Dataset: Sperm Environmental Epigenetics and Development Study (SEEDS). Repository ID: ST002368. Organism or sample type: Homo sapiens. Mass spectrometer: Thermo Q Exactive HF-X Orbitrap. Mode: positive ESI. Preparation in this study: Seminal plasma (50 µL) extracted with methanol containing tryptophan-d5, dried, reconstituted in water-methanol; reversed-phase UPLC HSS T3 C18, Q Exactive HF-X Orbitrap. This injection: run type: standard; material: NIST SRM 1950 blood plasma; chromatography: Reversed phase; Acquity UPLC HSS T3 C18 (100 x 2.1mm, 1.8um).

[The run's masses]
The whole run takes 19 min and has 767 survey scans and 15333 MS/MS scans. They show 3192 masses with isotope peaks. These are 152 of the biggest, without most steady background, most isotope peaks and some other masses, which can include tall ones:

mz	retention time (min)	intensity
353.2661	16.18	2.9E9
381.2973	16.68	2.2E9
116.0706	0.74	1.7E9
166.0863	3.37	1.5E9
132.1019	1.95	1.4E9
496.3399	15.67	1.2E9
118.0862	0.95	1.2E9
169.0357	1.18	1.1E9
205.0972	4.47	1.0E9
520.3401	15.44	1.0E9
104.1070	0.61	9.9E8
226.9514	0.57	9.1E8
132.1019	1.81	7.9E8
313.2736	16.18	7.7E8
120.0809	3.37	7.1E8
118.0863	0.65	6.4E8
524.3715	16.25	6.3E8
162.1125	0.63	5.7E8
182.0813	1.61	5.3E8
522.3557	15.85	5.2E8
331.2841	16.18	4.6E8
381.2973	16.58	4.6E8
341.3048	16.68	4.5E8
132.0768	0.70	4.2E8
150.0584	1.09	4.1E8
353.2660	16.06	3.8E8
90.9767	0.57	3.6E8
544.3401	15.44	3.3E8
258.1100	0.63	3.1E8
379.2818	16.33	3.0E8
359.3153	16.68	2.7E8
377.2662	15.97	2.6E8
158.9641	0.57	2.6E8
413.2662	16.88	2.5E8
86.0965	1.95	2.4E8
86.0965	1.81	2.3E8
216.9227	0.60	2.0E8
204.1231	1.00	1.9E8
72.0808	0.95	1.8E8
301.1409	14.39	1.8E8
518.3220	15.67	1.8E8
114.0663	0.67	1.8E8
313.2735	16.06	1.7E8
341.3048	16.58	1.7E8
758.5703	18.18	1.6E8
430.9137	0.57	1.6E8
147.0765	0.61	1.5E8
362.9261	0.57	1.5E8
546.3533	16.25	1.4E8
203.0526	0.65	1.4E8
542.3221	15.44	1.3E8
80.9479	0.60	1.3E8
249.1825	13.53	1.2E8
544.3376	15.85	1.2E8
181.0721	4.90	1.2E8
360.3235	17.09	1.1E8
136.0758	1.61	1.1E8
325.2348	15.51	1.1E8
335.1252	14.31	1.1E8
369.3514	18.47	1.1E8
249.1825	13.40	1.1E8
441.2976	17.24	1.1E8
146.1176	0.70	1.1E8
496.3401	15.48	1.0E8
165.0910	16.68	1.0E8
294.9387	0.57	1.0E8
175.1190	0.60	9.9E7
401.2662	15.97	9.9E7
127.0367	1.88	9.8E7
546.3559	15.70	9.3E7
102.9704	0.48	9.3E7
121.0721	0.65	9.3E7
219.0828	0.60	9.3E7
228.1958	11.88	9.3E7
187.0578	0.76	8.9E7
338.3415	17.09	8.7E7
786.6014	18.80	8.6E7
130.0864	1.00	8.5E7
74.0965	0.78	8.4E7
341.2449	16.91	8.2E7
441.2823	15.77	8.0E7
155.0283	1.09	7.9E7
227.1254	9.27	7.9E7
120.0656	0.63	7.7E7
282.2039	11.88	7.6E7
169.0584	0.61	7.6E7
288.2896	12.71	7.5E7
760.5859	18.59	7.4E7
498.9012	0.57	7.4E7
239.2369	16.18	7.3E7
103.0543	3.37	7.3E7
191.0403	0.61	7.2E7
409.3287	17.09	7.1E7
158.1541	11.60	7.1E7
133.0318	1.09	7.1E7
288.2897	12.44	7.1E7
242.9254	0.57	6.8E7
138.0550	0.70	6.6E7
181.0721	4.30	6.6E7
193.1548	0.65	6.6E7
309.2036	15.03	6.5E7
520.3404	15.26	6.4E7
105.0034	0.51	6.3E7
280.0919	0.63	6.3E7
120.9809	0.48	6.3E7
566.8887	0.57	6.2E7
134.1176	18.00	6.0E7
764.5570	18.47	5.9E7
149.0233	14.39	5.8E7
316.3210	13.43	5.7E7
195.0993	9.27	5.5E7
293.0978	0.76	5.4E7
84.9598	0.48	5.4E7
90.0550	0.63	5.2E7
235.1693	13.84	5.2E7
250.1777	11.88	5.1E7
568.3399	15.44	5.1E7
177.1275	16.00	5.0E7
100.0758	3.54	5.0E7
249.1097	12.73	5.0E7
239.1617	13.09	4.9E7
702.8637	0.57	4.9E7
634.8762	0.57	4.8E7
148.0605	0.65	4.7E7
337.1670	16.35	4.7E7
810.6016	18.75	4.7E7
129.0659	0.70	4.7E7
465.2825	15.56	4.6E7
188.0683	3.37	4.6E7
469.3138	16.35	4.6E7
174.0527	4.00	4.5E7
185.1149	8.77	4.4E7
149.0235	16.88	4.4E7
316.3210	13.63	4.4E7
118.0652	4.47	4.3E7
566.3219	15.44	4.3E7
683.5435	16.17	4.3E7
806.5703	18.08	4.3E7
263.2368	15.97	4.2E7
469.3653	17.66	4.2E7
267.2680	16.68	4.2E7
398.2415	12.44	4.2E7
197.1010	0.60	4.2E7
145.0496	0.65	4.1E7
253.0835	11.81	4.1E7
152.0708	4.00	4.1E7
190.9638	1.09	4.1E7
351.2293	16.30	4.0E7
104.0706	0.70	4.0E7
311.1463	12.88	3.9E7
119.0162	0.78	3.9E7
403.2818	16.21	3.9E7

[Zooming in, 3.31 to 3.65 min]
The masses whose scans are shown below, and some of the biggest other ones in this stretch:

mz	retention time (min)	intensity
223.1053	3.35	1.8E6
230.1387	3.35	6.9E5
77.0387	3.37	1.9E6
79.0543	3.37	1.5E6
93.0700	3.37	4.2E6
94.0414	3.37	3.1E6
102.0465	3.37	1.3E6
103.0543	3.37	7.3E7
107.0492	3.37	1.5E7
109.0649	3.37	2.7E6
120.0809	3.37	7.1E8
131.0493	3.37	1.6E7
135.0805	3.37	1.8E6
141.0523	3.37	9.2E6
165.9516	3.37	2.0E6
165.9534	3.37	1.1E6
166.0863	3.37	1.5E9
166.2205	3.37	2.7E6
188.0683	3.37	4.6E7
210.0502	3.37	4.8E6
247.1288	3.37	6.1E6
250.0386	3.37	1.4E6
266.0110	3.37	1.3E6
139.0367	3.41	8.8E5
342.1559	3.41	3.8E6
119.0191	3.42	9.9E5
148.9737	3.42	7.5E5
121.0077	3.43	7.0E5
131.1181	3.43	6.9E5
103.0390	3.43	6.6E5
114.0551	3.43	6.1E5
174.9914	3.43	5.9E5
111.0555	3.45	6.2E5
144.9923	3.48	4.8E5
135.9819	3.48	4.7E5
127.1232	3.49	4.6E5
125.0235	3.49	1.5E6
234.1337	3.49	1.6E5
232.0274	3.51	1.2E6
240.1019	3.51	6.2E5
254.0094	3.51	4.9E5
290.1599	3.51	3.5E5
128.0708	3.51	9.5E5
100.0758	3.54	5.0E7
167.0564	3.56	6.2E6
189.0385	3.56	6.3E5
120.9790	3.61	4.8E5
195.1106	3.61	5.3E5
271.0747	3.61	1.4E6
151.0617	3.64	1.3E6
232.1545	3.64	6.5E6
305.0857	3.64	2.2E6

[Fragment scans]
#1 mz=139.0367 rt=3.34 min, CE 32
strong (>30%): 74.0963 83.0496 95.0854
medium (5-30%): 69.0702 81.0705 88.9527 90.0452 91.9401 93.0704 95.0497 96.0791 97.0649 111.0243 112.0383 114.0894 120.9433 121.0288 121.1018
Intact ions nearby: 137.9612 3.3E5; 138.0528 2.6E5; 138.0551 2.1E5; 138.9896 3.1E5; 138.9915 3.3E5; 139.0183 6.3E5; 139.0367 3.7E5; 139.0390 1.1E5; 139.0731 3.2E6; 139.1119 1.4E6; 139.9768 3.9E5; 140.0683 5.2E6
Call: Low-mass fragments fit 83.0496 C5H7O+. The spectrum may be mixed.

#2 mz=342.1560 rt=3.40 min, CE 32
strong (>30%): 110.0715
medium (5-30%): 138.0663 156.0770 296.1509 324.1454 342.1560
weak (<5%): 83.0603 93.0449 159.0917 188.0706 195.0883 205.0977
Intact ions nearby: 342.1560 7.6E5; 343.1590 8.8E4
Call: Putatively His Trp from METLIN (C17H19N5O3, [M+H]+): NC(Cc1c[nH]cn1)C(=O)NC(Cc1c[nH]c2ccccc12)C(=O)O

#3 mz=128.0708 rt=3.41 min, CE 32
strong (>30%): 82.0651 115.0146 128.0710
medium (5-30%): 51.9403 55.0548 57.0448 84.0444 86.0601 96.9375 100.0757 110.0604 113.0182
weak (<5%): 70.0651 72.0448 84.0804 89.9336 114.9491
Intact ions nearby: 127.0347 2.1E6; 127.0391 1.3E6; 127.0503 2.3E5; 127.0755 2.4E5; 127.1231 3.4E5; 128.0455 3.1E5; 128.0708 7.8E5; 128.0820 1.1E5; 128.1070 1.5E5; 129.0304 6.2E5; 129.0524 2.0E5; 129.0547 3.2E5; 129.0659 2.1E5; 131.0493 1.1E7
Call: The ion is C6H10NO2+. Estimated probability 0.99.
Possible structures (probability):
  2,3,4,5-tetrahydropyridine-2-carboxylic acid, O=C(O)C1CCCC=N1 as [M+H]+ (0.12)
  O=C(O)C1CCC(O)CN1 as [M+H-H2O]+ (0.06)
  Allysine, NC(CCCC=O)C(=O)O as [M+H-H2O]+ (0.04)
  not listed (0.78)

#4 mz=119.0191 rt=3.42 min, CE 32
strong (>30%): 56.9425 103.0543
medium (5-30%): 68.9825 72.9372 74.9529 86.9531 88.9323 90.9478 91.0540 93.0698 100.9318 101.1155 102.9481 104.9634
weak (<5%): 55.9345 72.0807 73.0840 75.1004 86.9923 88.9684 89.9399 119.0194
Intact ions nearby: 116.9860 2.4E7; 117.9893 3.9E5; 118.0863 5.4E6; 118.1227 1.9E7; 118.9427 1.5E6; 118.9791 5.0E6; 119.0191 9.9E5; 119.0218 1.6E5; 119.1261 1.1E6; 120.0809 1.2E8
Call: Reads as inorganic or metal-containing ion. A better scan would help confirm this. Estimated probability 0.78. The spectrum may be mixed.

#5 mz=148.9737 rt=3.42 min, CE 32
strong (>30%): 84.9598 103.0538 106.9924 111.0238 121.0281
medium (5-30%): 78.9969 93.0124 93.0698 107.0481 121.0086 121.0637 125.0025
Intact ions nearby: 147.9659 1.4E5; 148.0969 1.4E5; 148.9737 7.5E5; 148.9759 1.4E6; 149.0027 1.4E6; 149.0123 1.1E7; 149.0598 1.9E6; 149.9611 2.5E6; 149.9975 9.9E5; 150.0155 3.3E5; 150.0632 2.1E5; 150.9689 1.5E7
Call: Unassigned. The spectrum may be mixed.

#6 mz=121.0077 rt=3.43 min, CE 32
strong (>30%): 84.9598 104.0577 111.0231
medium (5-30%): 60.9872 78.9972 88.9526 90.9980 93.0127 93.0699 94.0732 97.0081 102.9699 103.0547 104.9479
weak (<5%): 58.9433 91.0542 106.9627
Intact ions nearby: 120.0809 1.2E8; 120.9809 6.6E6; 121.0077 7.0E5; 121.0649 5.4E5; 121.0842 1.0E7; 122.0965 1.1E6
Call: Unknown. The spectrum may be mixed.

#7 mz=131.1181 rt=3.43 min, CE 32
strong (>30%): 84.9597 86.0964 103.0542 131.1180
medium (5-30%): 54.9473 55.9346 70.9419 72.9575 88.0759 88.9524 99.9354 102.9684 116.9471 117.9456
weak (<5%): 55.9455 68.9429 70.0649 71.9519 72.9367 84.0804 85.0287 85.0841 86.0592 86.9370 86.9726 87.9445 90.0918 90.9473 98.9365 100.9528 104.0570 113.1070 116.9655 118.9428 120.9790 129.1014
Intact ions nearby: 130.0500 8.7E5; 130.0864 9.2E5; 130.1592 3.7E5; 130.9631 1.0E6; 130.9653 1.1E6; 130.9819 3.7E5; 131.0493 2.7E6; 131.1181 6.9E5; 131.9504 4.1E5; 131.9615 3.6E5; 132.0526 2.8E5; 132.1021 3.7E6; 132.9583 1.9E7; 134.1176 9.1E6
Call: Reads as inorganic or metal-containing ion. A better scan would help confirm this. Estimated probability 0.78. The spectrum may be mixed.

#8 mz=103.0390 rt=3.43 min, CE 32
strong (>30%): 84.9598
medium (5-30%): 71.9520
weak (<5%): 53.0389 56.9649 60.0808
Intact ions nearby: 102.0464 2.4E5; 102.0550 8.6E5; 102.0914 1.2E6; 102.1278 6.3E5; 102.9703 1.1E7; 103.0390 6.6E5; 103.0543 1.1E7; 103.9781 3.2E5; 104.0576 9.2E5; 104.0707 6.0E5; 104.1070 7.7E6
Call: C4H7O3+; most likely C4H6O3 as [M+H]+. No structure assigned. Much of the strong signal is not assigned to this ion. The spectrum may be mixed.

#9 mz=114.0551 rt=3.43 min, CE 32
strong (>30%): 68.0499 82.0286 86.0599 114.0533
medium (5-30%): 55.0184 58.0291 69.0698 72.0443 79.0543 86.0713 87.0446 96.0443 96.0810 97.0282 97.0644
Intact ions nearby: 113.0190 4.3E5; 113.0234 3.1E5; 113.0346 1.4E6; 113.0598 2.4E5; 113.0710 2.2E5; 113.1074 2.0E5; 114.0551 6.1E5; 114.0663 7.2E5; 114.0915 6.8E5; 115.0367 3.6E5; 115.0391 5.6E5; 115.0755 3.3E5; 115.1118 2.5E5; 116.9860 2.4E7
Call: C5H8NO2+; most likely C5H7NO2 as [M+H]+. No structure assigned. Estimated probability 0.93.

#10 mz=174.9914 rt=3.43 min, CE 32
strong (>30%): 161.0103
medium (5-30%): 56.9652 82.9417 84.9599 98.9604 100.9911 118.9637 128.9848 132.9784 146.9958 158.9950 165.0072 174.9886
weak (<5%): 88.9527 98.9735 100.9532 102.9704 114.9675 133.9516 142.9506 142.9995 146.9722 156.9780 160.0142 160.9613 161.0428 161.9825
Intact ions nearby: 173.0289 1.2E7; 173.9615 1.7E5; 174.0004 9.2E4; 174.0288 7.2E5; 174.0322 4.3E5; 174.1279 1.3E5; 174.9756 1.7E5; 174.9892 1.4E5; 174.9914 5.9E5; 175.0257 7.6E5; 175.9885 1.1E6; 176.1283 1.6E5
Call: No confident match or formula. The spectrum may be mixed.

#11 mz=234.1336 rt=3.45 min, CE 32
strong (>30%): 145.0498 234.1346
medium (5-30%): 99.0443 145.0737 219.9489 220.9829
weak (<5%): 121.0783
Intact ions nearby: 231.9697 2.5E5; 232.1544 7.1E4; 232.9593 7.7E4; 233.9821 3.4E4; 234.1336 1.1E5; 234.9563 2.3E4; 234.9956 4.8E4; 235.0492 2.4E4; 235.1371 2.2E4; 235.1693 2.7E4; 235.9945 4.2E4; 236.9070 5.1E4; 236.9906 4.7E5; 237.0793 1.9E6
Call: The ion is C10H20NO5+. Estimated probability 0.97.

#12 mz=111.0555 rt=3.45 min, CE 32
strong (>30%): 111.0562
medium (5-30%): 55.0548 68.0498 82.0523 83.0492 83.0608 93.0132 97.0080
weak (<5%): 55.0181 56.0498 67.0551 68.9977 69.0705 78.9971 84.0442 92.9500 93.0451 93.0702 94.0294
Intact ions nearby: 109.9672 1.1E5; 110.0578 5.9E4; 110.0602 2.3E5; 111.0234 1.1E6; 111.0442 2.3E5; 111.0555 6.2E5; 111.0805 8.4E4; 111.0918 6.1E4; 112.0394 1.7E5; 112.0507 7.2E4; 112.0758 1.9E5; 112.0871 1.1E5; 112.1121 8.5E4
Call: C5H7N2O+; most likely C5H6N2O as [M+H]+. No structure assigned. Estimated probability 0.80. The spectrum may be mixed.
Possible structures for C5H6N2O [M+H]+ (probability):
  Imidazole-4-acetaldehyde, O=CCc1c[nH]cn1 (0.25)
  not listed (0.75)

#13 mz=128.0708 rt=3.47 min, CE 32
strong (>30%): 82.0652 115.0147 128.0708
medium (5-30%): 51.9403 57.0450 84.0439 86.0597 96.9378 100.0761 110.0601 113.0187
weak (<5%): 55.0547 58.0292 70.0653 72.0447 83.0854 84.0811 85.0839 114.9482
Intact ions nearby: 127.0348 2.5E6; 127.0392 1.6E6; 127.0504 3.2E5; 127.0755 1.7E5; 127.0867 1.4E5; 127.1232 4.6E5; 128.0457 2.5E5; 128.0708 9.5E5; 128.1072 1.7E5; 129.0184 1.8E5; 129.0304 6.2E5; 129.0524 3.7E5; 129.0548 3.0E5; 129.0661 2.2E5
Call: The ion is C6H10NO2+. Estimated probability 0.99.
Possible structures (probability):
  2,3,4,5-tetrahydropyridine-2-carboxylic acid, O=C(O)C1CCCC=N1 as [M+H]+ (0.12)
  O=C(O)C1CCC(O)CN1 as [M+H-H2O]+ (0.06)
  Allysine, NC(CCCC=O)C(=O)O as [M+H-H2O]+ (0.04)
  not listed (0.78)

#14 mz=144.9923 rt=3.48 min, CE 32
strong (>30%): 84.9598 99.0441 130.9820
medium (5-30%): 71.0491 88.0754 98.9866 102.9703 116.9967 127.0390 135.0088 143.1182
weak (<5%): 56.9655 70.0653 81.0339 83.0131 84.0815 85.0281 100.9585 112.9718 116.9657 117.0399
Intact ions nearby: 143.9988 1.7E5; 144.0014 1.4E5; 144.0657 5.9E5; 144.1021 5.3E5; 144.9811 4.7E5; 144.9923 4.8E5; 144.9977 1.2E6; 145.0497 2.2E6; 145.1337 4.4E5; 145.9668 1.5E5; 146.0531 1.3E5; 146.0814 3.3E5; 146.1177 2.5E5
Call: Reads as inorganic or metal-containing ion. Estimated probability 0.80. The spectrum may be mixed.

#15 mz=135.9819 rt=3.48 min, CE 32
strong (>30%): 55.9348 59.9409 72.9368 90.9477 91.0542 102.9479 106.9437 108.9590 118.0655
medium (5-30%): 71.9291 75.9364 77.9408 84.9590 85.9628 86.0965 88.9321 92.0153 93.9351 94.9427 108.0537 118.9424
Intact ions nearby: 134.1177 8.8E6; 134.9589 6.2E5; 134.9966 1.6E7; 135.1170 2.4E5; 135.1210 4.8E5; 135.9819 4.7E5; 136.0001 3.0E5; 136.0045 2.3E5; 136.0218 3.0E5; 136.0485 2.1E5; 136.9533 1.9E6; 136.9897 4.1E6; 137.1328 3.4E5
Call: Reads as inorganic or metal-containing ion. Estimated probability 0.80. The spectrum may be mixed.

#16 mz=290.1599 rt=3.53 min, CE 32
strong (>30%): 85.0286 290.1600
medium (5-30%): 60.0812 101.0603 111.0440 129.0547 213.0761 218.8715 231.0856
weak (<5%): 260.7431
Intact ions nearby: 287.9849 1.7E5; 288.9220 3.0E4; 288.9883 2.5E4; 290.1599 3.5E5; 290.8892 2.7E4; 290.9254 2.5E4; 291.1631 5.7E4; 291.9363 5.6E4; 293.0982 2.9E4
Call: CAR 6:1;O2, C13H23NO6, [M+H]+ (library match).

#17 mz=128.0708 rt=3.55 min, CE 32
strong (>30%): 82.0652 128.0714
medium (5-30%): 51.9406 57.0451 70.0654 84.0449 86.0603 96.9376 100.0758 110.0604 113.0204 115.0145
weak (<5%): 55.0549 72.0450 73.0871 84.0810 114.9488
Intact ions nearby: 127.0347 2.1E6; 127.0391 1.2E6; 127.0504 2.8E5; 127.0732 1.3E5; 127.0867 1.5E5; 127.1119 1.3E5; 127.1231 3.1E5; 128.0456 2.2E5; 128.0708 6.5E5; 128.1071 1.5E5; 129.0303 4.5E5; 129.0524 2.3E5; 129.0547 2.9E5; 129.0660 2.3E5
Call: The ion is C6H10NO2+. Estimated probability 0.99.
Possible structures (probability):
  2,3,4,5-tetrahydropyridine-2-carboxylic acid, O=C(O)C1CCCC=N1 as [M+H]+ (0.12)
  O=C(O)C1CCC(O)CN1 as [M+H-H2O]+ (0.06)
  Allysine, NC(CCCC=O)C(=O)O as [M+H-H2O]+ (0.04)
  not listed (0.78)

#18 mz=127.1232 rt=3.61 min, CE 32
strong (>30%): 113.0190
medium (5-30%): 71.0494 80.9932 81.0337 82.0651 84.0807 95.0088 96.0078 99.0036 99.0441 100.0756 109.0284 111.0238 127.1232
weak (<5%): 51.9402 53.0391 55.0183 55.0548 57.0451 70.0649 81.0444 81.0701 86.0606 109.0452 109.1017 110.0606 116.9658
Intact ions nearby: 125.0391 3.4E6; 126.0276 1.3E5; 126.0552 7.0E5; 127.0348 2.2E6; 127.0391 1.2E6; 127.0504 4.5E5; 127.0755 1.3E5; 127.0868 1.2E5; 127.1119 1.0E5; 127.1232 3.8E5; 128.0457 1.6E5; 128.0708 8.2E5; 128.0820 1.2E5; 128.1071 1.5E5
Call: Ion formula probably C7H15N2+. The call may need more than this one scan. The spectrum may be mixed.

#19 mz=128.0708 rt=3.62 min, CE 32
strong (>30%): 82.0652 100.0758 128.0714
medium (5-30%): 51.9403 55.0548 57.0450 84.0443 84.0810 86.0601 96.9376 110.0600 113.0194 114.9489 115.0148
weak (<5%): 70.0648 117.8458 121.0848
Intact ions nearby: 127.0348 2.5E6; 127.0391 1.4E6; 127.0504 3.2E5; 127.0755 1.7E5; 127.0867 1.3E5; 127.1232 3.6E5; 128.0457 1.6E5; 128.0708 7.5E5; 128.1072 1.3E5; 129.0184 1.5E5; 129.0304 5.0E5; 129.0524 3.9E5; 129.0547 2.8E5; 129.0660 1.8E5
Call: The ion is C6H10NO2+. Estimated probability 0.99.
Possible structures (probability):
  2,3,4,5-tetrahydropyridine-2-carboxylic acid, O=C(O)C1CCCC=N1 as [M+H]+ (0.12)
  O=C(O)C1CCC(O)CN1 as [M+H-H2O]+ (0.06)
  Allysine, NC(CCCC=O)C(=O)O as [M+H-H2O]+ (0.04)
  not listed (0.78)

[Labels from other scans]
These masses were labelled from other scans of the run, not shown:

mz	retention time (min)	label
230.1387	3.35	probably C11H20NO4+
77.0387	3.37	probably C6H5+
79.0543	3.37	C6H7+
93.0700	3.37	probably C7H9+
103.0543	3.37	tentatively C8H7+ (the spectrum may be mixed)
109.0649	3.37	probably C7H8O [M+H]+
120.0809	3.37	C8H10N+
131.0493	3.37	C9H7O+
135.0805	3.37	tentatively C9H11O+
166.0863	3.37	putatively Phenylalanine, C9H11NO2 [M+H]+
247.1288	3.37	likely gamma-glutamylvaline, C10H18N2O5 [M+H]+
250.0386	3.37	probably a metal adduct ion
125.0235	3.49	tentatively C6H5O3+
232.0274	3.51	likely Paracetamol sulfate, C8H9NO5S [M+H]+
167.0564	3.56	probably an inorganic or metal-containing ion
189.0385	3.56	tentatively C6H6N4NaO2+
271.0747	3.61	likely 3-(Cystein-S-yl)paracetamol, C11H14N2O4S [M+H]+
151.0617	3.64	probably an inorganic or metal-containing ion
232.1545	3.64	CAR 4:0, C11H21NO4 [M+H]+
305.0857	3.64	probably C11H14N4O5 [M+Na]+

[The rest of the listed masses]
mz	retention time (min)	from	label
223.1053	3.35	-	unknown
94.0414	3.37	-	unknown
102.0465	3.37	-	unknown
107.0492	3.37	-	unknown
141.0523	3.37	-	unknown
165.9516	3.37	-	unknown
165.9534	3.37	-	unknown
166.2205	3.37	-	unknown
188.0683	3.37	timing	probably [M+Na]+ of the molecule that gives 166.0863 (putatively Phenylalanine)
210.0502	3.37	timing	probably [M+2Na-H]+ of the molecule that gives 166.0863 (putatively Phenylalanine)
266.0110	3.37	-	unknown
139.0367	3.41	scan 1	unknown
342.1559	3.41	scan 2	putatively His Trp from METLIN, C17H19N5O3 [M+H]+
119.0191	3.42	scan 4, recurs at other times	probably an inorganic or metal-containing ion (perhaps background, or a peak's tail)
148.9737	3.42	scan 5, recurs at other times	unknown (perhaps background, or a peak's tail)
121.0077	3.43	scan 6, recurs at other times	unknown (perhaps background, or a peak's tail)
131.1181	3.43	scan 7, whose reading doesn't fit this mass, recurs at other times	unknown (perhaps background, or a peak's tail)
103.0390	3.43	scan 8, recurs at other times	probably C4H6O3 [M+H]+ (the spectrum may be mixed) (perhaps background, or a peak's tail)
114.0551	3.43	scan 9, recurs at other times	probably C5H7NO2 [M+H]+ (perhaps background, or a peak's tail)
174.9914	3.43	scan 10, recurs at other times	unknown (perhaps background, or a peak's tail)
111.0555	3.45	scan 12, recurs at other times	probably C5H6N2O [M+H]+ (the spectrum may be mixed) (perhaps background, or a peak's tail)
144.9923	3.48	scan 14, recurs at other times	probably an inorganic or metal-containing ion (perhaps background, or a peak's tail)
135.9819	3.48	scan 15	probably an inorganic or metal-containing ion
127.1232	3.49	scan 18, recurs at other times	tentatively C7H15N2+ (the spectrum may be mixed) (perhaps background, or a peak's tail)
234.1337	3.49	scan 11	C10H20NO5+
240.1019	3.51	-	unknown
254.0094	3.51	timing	probably [M+Na]+ of the molecule that gives 232.0274 (likely Paracetamol sulfate)
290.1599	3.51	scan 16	putatively CAR 6:1;O2, C13H23NO6 [M+H]+
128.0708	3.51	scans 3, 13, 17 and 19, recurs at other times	C6H10NO2+ (perhaps background, or a peak's tail)
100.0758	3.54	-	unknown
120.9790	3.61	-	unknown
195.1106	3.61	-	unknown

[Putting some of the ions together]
- At 3.37 min, 3 masses probably come from one molecule, putatively Phenylalanine (C9H11NO2): 166.0863 [M+H]+, 188.0683 [M+Na]+ and 210.0502 [M+2Na-H]+.
- At 3.51 min, 2 masses probably come from one molecule, likely Paracetamol sulfate (C8H9NO5S): 232.0274 [M+H]+ and 254.0094 [M+Na]+.